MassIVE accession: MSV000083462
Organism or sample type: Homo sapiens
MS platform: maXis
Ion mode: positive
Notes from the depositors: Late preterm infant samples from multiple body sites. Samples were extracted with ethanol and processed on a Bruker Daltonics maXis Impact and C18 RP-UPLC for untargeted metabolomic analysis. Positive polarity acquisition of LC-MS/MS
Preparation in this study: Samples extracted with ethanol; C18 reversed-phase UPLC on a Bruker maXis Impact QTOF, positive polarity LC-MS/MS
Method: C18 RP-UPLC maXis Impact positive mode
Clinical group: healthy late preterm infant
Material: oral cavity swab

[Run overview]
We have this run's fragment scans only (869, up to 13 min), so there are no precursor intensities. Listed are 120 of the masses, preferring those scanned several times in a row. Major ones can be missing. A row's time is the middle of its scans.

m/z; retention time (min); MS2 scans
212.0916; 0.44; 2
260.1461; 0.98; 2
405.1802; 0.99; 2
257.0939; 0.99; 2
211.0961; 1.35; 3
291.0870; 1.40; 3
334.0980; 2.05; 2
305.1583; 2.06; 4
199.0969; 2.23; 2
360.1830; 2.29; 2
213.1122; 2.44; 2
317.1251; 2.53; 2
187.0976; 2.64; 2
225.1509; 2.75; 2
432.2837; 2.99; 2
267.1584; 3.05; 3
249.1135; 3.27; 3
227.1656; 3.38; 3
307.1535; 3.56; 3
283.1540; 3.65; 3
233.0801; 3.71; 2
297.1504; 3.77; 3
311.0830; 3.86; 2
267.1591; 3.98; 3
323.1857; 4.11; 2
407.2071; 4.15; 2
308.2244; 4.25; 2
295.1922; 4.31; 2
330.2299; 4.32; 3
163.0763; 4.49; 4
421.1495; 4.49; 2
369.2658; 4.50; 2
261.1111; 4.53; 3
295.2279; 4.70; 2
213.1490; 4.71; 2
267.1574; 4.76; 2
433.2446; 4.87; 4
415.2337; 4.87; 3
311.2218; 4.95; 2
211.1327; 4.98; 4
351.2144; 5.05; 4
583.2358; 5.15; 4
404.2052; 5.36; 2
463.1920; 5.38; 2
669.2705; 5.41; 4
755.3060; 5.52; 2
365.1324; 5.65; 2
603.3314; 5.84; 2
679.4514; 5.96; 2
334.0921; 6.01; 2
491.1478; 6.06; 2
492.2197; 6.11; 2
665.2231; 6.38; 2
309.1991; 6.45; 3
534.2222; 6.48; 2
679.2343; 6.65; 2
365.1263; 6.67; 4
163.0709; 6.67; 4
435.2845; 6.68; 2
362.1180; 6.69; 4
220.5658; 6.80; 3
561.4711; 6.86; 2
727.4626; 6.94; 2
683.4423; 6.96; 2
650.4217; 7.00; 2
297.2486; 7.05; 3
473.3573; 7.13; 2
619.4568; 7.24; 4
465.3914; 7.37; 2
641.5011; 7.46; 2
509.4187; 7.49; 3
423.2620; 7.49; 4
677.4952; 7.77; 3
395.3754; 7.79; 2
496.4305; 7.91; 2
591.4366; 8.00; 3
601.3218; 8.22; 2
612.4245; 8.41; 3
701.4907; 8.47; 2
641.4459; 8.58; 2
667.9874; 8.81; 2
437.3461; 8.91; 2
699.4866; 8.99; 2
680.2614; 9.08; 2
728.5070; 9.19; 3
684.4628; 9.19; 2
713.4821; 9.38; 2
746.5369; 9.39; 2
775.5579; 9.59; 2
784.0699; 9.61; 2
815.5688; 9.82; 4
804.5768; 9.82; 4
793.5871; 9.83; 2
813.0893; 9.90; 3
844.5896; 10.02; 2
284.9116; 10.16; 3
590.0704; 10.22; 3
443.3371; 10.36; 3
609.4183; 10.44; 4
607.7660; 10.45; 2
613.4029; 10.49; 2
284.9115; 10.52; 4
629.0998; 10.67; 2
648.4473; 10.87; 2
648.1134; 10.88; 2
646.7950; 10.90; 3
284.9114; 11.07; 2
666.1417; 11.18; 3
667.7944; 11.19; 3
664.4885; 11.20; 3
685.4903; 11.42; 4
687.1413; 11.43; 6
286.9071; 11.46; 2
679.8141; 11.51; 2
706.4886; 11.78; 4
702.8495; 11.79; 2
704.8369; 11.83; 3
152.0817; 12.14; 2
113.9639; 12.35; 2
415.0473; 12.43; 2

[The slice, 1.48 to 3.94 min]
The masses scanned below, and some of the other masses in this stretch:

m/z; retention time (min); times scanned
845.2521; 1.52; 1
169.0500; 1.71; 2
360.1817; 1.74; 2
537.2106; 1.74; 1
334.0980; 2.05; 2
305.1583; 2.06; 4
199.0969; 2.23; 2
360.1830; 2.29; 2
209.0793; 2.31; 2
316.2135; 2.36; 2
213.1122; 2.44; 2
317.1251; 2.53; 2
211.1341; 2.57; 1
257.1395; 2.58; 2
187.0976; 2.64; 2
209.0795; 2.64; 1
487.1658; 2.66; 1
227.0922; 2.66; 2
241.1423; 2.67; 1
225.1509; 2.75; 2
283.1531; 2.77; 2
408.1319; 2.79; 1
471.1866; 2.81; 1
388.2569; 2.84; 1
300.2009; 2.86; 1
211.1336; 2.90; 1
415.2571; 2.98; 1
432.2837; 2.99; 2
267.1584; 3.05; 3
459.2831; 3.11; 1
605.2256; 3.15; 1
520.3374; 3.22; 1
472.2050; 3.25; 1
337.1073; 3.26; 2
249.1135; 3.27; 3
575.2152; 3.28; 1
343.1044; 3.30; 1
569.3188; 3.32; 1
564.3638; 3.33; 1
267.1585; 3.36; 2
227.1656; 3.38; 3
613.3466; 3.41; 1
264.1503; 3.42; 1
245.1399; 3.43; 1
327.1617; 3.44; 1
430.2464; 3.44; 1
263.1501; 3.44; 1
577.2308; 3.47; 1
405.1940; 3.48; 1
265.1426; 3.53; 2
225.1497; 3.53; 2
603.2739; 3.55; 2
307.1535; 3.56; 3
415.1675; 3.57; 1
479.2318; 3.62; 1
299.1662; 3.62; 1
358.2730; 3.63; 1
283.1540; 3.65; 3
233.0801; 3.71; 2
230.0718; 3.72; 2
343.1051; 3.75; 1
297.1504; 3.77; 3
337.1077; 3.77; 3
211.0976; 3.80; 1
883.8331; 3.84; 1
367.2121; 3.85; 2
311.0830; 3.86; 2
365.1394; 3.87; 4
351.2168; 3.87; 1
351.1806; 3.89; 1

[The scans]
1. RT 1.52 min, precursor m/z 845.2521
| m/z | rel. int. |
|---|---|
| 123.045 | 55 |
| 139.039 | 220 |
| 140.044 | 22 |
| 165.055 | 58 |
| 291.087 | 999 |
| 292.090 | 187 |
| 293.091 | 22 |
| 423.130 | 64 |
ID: The ion is C40H45O20+.

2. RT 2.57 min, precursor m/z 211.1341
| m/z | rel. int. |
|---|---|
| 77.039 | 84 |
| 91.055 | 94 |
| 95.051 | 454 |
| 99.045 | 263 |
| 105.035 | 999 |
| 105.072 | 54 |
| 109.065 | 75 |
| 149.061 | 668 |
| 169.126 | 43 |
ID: Ion C12H19O3+, likely [M+H]+ of C12H18O3; structure open. A better scan would help confirm this.

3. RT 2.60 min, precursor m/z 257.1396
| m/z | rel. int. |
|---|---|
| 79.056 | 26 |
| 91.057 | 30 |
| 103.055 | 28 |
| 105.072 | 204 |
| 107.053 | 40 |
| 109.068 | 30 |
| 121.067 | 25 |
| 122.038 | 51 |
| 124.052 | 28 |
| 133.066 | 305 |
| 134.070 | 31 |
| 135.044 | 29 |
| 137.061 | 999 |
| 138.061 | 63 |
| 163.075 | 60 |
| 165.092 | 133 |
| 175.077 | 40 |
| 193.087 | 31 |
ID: [M+H]+ of C13H20O5; best candidate, uncertain: 2-[4-(3-Hydroxypropyl)-2-methoxyphenoxy]-1,3-propanediol, COc1cc(CCCO)ccc1OC(CO)CO.
Ranked candidates for C13H20O5 [M+H]+:
0.62 2-[4-(3-Hydroxypropyl)-2-methoxyphenoxy]-1,3-propanediol, COc1cc(CCCO)ccc1OC(CO)CO
0.38 something else

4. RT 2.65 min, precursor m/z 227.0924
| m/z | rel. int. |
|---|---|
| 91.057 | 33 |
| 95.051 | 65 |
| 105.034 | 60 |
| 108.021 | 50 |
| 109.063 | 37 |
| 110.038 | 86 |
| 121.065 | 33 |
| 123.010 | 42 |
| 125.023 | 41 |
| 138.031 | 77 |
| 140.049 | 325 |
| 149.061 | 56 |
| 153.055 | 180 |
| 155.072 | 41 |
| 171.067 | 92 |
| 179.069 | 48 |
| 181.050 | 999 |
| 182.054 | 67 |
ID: Peaks explained: 181.050 C9H9O4+, 171.067 C8H11O4+, 153.055 C8H9O3+, 149.061 C9H9O2+, 105.034 C7H5O+, 95.051 C6H7O+. Ion C11H15O5+, likely [M+H]+ of C11H14O5; structure open. Likely class: Organooxygen compounds.
Ranked candidates for C11H14O5 [M+H]+:
0.49 COc1cc(C(=O)CCO)cc(OC)c1O
0.04 3-hydroxy-1-(3-hydroxy-4,5-dimethoxyphenyl)propan-1-one, COc1cc(C(=O)CCO)cc(O)c1OC
0.47 something else

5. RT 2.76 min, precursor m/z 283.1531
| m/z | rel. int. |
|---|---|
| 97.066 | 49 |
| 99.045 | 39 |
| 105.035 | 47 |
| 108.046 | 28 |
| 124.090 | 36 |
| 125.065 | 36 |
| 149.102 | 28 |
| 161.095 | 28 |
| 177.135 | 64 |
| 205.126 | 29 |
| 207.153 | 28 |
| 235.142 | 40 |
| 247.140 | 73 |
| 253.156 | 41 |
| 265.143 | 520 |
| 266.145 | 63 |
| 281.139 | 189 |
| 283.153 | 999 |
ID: Neutral losses: H2O to 265.143. Tentative composition C15H23O5+.
Ranked candidates for C15H22O5 [M+H]+:
0.19 artemisinin, CC1CCC2C(C)C(=O)OC3OC4(C)CCC1C32OO4
0.06 C=C1C(O)OC2OC3(C)CCC4C(C)CCC1C24OO3
0.75 something else

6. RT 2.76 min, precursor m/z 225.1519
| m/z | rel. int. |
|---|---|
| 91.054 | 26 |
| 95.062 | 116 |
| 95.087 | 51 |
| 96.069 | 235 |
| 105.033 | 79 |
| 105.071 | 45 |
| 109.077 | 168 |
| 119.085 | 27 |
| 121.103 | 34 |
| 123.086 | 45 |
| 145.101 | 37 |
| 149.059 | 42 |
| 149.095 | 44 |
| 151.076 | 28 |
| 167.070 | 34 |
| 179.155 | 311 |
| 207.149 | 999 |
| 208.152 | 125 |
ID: Small ions: 95.087 C7H11+.

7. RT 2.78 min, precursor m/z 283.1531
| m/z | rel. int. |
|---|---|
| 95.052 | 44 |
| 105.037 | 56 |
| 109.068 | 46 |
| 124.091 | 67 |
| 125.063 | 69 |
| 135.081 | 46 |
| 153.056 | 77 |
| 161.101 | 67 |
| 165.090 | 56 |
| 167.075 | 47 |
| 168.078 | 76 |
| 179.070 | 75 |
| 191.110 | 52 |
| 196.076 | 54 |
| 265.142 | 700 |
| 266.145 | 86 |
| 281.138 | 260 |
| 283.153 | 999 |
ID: Tentative composition C15H23O5+.

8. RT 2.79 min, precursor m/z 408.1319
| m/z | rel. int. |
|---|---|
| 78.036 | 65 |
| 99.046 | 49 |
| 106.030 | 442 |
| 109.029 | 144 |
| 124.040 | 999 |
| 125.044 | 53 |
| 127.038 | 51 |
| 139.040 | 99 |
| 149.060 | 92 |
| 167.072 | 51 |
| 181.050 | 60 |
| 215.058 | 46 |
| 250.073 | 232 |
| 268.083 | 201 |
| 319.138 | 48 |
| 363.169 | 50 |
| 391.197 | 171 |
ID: Assigned ions: 124.040 C6H6NO2+, 106.030 C6H4NO+. Ion C19H22NO9+, likely [M+H]+ of C19H21NO9; structure open. Likely class: Organooxygen compounds.

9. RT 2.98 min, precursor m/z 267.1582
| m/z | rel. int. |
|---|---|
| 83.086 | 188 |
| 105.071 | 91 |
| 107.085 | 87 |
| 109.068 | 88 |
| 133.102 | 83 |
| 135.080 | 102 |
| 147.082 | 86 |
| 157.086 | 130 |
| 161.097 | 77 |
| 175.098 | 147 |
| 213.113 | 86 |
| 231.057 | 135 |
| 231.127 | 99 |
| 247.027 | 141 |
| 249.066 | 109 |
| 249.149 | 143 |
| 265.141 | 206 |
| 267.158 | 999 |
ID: Neutral losses: H2O to 249.149. Fragments: 249.149 C15H21O3+, 175.098 C8H15O4+, 157.086 C8H13O3+, 135.080 C9H11O+, 105.071 C8H9+, 83.086 C6H11+. Ion C15H23O4+, likely [M+H]+ of C15H22O4; structure open.
Ranked candidates for C15H22O4 [M+H]+:
0.38 CC1=COC2OC3(C)CCC4C(C)CCC1C24OO3
0.62 something else

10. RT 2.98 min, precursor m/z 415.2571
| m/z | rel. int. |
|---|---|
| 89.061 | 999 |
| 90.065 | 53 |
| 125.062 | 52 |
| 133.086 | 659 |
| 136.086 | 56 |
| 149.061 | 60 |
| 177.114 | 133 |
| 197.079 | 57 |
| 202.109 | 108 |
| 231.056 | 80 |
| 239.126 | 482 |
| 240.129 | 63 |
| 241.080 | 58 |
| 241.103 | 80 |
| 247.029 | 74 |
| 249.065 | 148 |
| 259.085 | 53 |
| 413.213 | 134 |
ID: Likely Nonaethylene glycol, OCCOCCOCCOCCOCCOCCOCCOCCOCCO (C18H38O10, [M+H]+). A better scan would help confirm this.
Ranked candidates for C18H38O10 [M+H]+:
0.76 Nonaethylene glycol, OCCOCCOCCOCCOCCOCCOCCOCCOCCO
0.24 something else

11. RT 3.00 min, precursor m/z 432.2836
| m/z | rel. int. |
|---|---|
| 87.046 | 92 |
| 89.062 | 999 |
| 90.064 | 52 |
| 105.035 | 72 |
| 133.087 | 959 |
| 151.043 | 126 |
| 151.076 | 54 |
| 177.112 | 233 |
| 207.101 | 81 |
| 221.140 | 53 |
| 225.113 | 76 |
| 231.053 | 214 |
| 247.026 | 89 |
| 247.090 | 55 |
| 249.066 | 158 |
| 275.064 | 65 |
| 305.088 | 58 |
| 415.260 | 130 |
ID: Appears at about the same time as scan 10, and together they fit one molecule, C18H38O10, as [M+H]+ there and [M+NH4]+ here. Neutral losses: NH3 to 415.260. Likely Nonaethylene glycol, OCCOCCOCCOCCOCCOCCOCCOCCOCCO (C18H38O10, [M+NH4]+). Likely class: Organooxygen compounds.
Ranked candidates for C18H38O10 [M+NH4]+:
0.85 Nonaethylene glycol, OCCOCCOCCOCCOCCOCCOCCOCCOCCO
0.15 something else

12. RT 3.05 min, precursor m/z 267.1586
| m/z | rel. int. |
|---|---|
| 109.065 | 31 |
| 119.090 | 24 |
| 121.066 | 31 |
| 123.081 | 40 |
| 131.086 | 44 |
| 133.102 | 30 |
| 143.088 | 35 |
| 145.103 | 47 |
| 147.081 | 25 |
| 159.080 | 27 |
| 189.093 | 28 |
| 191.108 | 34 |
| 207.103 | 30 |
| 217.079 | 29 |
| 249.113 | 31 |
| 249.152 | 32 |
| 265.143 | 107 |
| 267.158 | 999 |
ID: The ion is C15H23O4+.

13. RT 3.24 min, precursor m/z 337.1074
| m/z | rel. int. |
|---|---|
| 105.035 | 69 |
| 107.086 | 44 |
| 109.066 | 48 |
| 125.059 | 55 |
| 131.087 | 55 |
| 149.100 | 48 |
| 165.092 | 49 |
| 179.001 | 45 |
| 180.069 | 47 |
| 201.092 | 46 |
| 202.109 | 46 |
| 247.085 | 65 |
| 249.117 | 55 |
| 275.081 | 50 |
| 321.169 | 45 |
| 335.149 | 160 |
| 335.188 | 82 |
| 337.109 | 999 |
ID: The ion is C18H18NaO5+. A better scan would help confirm this.

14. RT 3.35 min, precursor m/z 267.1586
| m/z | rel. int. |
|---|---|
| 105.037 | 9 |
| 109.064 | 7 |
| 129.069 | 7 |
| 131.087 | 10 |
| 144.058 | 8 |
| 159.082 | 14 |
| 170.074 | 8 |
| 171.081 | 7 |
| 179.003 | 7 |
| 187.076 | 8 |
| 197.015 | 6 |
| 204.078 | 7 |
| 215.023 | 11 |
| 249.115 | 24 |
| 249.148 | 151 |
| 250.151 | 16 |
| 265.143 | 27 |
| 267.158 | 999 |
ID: Neutral losses: H2O to 249.148. Ion C13H24NaO4+, likely [M+Na]+ of C13H24O4; structure open.
Ranked candidates for C13H24O4 [M+Na]+:
0.28 Brassylic acid, O=C(O)CCCCCCCCCCCC(=O)O
0.72 something else

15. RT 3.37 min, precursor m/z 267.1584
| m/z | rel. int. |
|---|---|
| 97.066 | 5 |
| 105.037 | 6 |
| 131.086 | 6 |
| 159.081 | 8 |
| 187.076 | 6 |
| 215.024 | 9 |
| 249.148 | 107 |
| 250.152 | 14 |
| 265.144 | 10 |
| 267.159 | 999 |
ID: Neutral losses: H2O to 249.148. [M+Na]+ of C13H24O4; a weak lead is Brassylic acid, O=C(O)CCCCCCCCCCCC(=O)O or something close to it.
Ranked candidates for C13H24O4 [M+Na]+:
0.37 Brassylic acid, O=C(O)CCCCCCCCCCCC(=O)O
0.63 something else

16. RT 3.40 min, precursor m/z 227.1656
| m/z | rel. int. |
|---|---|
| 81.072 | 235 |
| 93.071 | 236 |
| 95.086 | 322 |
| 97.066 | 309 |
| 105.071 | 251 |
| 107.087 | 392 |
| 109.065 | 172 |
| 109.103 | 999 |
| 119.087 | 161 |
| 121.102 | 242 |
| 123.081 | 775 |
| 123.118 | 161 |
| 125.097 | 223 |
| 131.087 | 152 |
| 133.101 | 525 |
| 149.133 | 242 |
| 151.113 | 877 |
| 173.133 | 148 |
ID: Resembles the [M+H-H2O]+ spectrum of 3-hydroxy-4-decenoic acid (CCCCCC=CC(O)CC(=O)O, m/z 169.1223); the precursor differs by +C3H6O. That gives C13H23O3+. Treat the relationship as a lead only.

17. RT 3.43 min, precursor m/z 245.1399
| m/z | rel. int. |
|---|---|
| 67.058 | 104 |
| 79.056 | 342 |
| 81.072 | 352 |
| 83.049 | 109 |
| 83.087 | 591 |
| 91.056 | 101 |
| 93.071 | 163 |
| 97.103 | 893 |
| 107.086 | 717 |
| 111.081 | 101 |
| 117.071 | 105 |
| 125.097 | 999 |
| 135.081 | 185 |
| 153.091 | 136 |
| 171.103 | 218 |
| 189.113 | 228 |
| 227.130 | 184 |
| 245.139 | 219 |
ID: The ion is C12H21O5+.

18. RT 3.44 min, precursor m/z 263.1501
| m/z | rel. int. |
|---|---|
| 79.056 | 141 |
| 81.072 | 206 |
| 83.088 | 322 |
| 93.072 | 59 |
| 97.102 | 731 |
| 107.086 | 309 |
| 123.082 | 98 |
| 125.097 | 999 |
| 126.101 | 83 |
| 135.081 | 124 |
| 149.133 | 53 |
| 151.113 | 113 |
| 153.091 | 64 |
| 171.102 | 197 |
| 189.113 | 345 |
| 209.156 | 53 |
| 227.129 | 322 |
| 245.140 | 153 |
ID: Tentative: MG 9:1;O2 (C12H22O6, [M+H]+). Compound class: monoacylglycerol.

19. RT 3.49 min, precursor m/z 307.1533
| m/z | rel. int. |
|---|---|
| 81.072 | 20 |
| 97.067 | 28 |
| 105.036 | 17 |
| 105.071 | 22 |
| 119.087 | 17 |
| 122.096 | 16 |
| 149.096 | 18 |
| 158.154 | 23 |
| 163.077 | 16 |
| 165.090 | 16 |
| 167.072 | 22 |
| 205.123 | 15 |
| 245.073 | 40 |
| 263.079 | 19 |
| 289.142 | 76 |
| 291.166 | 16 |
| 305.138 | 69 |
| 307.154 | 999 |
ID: Neutral losses: H2O to 289.142. Tentative composition C17H23O5+. A better scan would help confirm this.

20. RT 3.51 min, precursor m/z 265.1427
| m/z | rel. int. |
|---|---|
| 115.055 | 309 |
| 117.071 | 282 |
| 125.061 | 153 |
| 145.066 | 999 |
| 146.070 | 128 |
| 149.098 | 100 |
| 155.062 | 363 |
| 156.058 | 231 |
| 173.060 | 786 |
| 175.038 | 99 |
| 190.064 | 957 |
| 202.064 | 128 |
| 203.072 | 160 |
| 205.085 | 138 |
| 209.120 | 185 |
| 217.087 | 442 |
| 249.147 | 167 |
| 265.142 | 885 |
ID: Tentative composition C13H22NaO4+. A better scan would help confirm this.

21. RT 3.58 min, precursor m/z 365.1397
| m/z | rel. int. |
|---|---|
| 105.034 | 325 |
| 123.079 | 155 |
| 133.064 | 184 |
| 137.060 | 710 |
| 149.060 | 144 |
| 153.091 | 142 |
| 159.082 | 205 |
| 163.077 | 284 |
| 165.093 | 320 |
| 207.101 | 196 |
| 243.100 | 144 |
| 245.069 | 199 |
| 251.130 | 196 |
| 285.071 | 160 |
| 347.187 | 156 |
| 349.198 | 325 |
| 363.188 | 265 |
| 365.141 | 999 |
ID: [M+Na]+ of C20H22O5; best candidate, uncertain: Di(propylene glycol) dibenzoate, CC(COCC(C)OC(=O)c1ccccc1)OC(=O)c1ccccc1. A better scan would help confirm this.
Ranked candidates for C20H22O5 [M+Na]+:
0.57 Di(propylene glycol) dibenzoate, CC(COCC(C)OC(=O)c1ccccc1)OC(=O)c1ccccc1
0.06 2-(2-benzoyloxypropoxy)propyl benzoate, CC(COC(=O)c1ccccc1)OCC(C)OC(=O)c1ccccc1
0.37 something else

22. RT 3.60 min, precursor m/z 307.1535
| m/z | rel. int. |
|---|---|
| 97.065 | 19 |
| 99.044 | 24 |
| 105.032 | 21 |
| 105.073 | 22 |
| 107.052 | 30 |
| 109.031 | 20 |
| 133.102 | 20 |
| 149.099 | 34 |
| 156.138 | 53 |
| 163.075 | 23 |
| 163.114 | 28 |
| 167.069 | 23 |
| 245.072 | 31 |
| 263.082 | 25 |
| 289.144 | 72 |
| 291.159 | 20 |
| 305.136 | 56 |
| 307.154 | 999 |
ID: Neutral losses: H2O to 289.144. Fragment formulas: 289.144 C17H21O4+, 163.114 C11H15O+. Tentative composition C17H23O5+.

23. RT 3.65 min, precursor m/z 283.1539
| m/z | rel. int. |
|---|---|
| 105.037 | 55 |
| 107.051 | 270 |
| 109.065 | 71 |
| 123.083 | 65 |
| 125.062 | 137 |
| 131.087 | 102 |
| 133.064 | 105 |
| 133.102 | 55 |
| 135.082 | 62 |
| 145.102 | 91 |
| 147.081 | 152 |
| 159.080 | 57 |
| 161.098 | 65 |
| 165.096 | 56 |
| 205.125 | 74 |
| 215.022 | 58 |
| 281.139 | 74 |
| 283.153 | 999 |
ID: Ion C15H23O5+, likely [M+H]+ of C15H22O5; structure open. A better scan would help confirm this.

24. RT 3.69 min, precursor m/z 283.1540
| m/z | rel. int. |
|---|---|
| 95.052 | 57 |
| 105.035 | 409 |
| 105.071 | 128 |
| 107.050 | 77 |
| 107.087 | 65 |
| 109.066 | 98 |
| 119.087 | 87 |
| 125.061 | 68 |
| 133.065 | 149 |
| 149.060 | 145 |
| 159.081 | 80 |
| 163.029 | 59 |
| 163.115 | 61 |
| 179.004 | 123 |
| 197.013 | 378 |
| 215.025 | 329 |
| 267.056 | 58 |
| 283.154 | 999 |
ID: Tentative composition C15H23O5+.

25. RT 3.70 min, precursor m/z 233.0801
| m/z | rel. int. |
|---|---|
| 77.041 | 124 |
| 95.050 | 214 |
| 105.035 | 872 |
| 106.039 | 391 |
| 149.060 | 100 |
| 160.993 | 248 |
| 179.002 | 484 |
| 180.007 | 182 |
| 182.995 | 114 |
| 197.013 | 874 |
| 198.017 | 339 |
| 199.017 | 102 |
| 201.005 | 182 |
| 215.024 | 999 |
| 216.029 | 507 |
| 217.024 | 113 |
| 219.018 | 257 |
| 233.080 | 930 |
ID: The ion is C11H14NaO4+. This ion alone may not settle the call. Some main peaks are unassigned, so the spectrum may be mixed.

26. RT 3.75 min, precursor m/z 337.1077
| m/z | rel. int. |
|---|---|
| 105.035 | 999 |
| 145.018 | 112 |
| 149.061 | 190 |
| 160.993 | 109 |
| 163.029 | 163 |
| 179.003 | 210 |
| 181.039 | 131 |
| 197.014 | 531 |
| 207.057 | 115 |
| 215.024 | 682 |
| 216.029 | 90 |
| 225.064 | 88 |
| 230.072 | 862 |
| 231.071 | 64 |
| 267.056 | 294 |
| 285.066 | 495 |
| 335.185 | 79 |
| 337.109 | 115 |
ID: Tentative composition C18H18NaO5+. A better scan would help confirm this. Some main peaks are unassigned, so the spectrum may be mixed.

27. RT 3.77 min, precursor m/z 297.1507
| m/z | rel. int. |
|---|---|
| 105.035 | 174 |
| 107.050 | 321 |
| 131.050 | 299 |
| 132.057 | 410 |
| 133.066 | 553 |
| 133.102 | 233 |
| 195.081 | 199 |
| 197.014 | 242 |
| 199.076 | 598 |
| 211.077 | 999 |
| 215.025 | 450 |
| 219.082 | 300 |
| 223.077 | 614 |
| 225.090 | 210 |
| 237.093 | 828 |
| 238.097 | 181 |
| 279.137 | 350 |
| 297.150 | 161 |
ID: The ion is C19H21O3+. A better scan would help confirm this.

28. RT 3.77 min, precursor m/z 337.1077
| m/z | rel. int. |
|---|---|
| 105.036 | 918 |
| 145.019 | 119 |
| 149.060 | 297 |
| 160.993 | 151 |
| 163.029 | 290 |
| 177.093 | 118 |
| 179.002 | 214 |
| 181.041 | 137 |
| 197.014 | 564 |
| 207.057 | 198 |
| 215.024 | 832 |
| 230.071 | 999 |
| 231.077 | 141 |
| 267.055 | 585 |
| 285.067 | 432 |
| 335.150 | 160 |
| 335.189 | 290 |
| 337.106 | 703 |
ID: Likely Diethylene glycol dibenzoate, O=C(OCCOCCOC(=O)c1ccccc1)c1ccccc1 (C18H18O5, [M+Na]+).

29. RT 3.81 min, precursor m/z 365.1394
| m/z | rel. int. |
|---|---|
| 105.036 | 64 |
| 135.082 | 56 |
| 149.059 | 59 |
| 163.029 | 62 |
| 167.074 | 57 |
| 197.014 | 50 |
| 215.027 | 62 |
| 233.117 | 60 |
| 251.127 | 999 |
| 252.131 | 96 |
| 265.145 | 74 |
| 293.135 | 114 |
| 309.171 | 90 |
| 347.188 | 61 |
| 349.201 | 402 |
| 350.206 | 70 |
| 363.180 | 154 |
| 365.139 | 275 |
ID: Tentative composition C20H22NaO5+. A better scan would help confirm this.

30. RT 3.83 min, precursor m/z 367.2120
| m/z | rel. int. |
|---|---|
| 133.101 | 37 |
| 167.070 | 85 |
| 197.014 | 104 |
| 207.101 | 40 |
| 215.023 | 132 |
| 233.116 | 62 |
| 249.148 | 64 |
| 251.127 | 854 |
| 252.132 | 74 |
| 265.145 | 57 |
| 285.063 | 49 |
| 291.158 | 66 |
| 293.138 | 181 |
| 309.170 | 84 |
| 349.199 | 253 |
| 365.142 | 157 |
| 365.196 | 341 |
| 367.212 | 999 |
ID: Fragment formulas: 349.199 C20H29O5+, 293.138 C16H21O5+, 251.127 C14H19O4+. Tentative composition C20H31O6+.

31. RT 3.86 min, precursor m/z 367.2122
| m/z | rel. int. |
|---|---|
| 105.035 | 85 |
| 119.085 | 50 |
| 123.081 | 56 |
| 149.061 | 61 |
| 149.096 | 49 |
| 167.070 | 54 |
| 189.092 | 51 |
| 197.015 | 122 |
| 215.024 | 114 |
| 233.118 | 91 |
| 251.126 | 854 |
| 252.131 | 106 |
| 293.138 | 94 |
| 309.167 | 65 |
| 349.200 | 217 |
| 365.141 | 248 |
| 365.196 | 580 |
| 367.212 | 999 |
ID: Neutral losses: H2O to 349.200. Fragments: 349.200 C20H29O5+, 293.138 C16H21O5+, 251.126 C14H19O4+. Tentative composition C20H31O6+.

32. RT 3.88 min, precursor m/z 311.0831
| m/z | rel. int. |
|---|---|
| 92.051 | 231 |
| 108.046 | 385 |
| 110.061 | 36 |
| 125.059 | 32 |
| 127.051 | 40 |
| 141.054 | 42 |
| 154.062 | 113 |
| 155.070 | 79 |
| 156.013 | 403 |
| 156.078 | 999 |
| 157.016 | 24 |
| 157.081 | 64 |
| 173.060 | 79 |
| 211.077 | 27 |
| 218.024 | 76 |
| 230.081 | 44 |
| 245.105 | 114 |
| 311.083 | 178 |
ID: Likely Sulfadimethoxine, COc1cc(NS(=O)(=O)c2ccc(N)cc2)nc(OC)n1 (C12H14N4O4S, [M+H]+). Likely class: Benzene and substituted derivatives.
Ranked candidates for C12H14N4O4S [M+H]+:
0.79 Sulfadimethoxine, COc1cc(NS(=O)(=O)c2ccc(N)cc2)nc(OC)n1
0.09 sulphamoprine, COc1cc(OC)nc(NS(=O)(=O)c2ccc(N)cc2)n1
0.05 Sulfadoxine, COc1ncnc(NS(=O)(=O)c2ccc(N)cc2)c1OC
0.07 something else

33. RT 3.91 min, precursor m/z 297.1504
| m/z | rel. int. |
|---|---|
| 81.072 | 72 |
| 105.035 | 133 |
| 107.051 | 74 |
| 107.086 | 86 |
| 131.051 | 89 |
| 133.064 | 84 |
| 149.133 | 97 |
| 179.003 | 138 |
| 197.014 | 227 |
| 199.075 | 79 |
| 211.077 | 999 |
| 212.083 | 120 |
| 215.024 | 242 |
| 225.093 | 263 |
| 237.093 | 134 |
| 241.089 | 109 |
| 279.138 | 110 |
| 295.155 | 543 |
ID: Neutral losses: H2O to 279.138, C4H8 to 241.089. Tentative composition C19H21O3+. A better scan would help confirm this.

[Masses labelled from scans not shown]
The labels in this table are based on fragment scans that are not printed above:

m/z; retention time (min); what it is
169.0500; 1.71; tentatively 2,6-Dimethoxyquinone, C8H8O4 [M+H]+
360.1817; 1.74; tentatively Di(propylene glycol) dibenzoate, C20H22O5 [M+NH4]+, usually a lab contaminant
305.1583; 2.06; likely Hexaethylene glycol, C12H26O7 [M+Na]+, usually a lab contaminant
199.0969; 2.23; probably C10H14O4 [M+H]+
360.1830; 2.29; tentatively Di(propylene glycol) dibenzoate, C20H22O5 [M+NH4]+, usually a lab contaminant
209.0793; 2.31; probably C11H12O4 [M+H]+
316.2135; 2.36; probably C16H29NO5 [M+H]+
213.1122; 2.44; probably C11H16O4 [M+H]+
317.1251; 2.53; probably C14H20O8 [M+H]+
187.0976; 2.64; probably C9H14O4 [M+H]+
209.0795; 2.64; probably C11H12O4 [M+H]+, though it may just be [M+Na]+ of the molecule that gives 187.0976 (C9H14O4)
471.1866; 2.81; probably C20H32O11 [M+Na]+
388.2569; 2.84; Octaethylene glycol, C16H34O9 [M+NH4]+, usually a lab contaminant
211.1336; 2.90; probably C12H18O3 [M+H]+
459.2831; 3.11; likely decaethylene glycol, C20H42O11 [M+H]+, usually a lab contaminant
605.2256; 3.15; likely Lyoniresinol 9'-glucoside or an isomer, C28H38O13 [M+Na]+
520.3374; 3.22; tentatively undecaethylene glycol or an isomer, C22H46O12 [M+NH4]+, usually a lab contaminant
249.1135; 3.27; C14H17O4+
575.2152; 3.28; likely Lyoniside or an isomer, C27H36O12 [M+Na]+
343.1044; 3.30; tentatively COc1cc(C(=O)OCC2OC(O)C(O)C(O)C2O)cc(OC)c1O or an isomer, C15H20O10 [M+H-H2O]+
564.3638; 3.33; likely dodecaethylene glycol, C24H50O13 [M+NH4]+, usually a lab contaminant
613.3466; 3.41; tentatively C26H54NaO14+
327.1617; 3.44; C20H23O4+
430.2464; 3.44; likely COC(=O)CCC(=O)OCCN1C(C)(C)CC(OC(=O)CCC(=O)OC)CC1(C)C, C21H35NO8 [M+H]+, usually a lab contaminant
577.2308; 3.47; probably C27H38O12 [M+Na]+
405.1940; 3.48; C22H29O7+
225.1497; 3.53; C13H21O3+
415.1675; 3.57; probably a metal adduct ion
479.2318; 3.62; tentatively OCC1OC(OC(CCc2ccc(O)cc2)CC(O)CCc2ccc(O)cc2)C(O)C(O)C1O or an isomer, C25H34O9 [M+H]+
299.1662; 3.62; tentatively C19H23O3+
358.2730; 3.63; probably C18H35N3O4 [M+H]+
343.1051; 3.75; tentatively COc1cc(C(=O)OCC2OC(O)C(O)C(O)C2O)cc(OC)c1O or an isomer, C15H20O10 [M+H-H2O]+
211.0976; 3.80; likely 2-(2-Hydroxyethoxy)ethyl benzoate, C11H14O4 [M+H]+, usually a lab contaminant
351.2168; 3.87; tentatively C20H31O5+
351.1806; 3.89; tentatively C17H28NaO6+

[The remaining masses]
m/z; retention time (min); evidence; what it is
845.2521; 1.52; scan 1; C40H45O20+
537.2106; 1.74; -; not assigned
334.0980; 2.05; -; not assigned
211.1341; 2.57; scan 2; probably C12H18O3 [M+H]+
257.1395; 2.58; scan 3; tentatively 2-[4-(3-Hydroxypropyl)-2-methoxyphenoxy]-1,3-propanediol, C13H20O5 [M+H]+
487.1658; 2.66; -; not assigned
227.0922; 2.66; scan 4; probably C11H14O5 [M+H]+
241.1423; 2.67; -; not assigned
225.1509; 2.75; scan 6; not assigned
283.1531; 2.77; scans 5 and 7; tentatively C15H23O5+
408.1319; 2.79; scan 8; probably C19H21NO9 [M+H]+
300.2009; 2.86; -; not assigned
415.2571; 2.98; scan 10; likely Nonaethylene glycol, C18H38O10 [M+H]+, usually a lab contaminant
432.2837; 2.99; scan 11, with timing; probably [M+NH4]+ of the molecule that gives 415.2571 (likely Nonaethylene glycol), usually a lab contaminant
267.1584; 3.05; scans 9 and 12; probably C15H22O4 [M+H]+
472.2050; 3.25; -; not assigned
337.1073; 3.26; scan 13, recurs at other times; probably C18H18NaO5+ (perhaps background, or a peak's tail)
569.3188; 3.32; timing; probably [M+Na]+ of the molecule that gives 564.3638 (likely dodecaethylene glycol), usually a lab contaminant
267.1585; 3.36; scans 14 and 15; tentatively Brassylic acid or an isomer, C13H24O4 [M+Na]+, usually a lab contaminant
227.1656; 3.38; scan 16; C13H23O3+
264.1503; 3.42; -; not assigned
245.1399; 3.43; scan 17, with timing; probably [M+H-H2O]+ of the molecule that gives 263.1501 (tentatively MG 9:1;O2 or an isomer)
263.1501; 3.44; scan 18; tentatively MG 9:1;O2 or an isomer, C12H22O6 [M+H]+
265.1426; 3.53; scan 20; tentatively C13H22NaO4+
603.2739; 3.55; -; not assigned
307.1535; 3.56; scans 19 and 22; tentatively C17H23O5+
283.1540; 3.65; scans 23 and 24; probably C15H22O5 [M+H]+
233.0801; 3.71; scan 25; probably C11H14NaO4+ (the spectrum may be mixed)
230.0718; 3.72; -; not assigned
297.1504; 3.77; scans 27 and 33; probably C19H21O3+
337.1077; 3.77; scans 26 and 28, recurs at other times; likely Diethylene glycol dibenzoate, C18H18O5 [M+Na]+, usually a lab contaminant (perhaps background, or a peak's tail)
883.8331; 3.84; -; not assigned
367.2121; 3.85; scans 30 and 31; tentatively C20H31O6+
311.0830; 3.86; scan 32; likely Sulfadimethoxine, C12H14N4O4S [M+H]+, often an added standard
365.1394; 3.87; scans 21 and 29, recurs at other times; tentatively Di(propylene glycol) dibenzoate, C20H22O5 [M+Na]+, usually a lab contaminant (perhaps background, or a peak's tail)

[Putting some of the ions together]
- At 2.98 min, 2 masses probably come from one molecule, likely Nonaethylene glycol (C18H38O10), usually a lab contaminant: 415.2571 [M+H]+ and 432.2837 [M+NH4]+.
- At 3.33 min, 2 masses probably come from one molecule, likely dodecaethylene glycol (C24H50O13), usually a lab contaminant: 564.3638 [M+NH4]+ and 569.3188 [M+Na]+.
- At 3.44 min, 2 masses probably come from one molecule, tentatively MG 9:1;O2 or an isomer (C12H22O6): 263.1501 [M+H]+ and 245.1399 [M+H-H2O]+.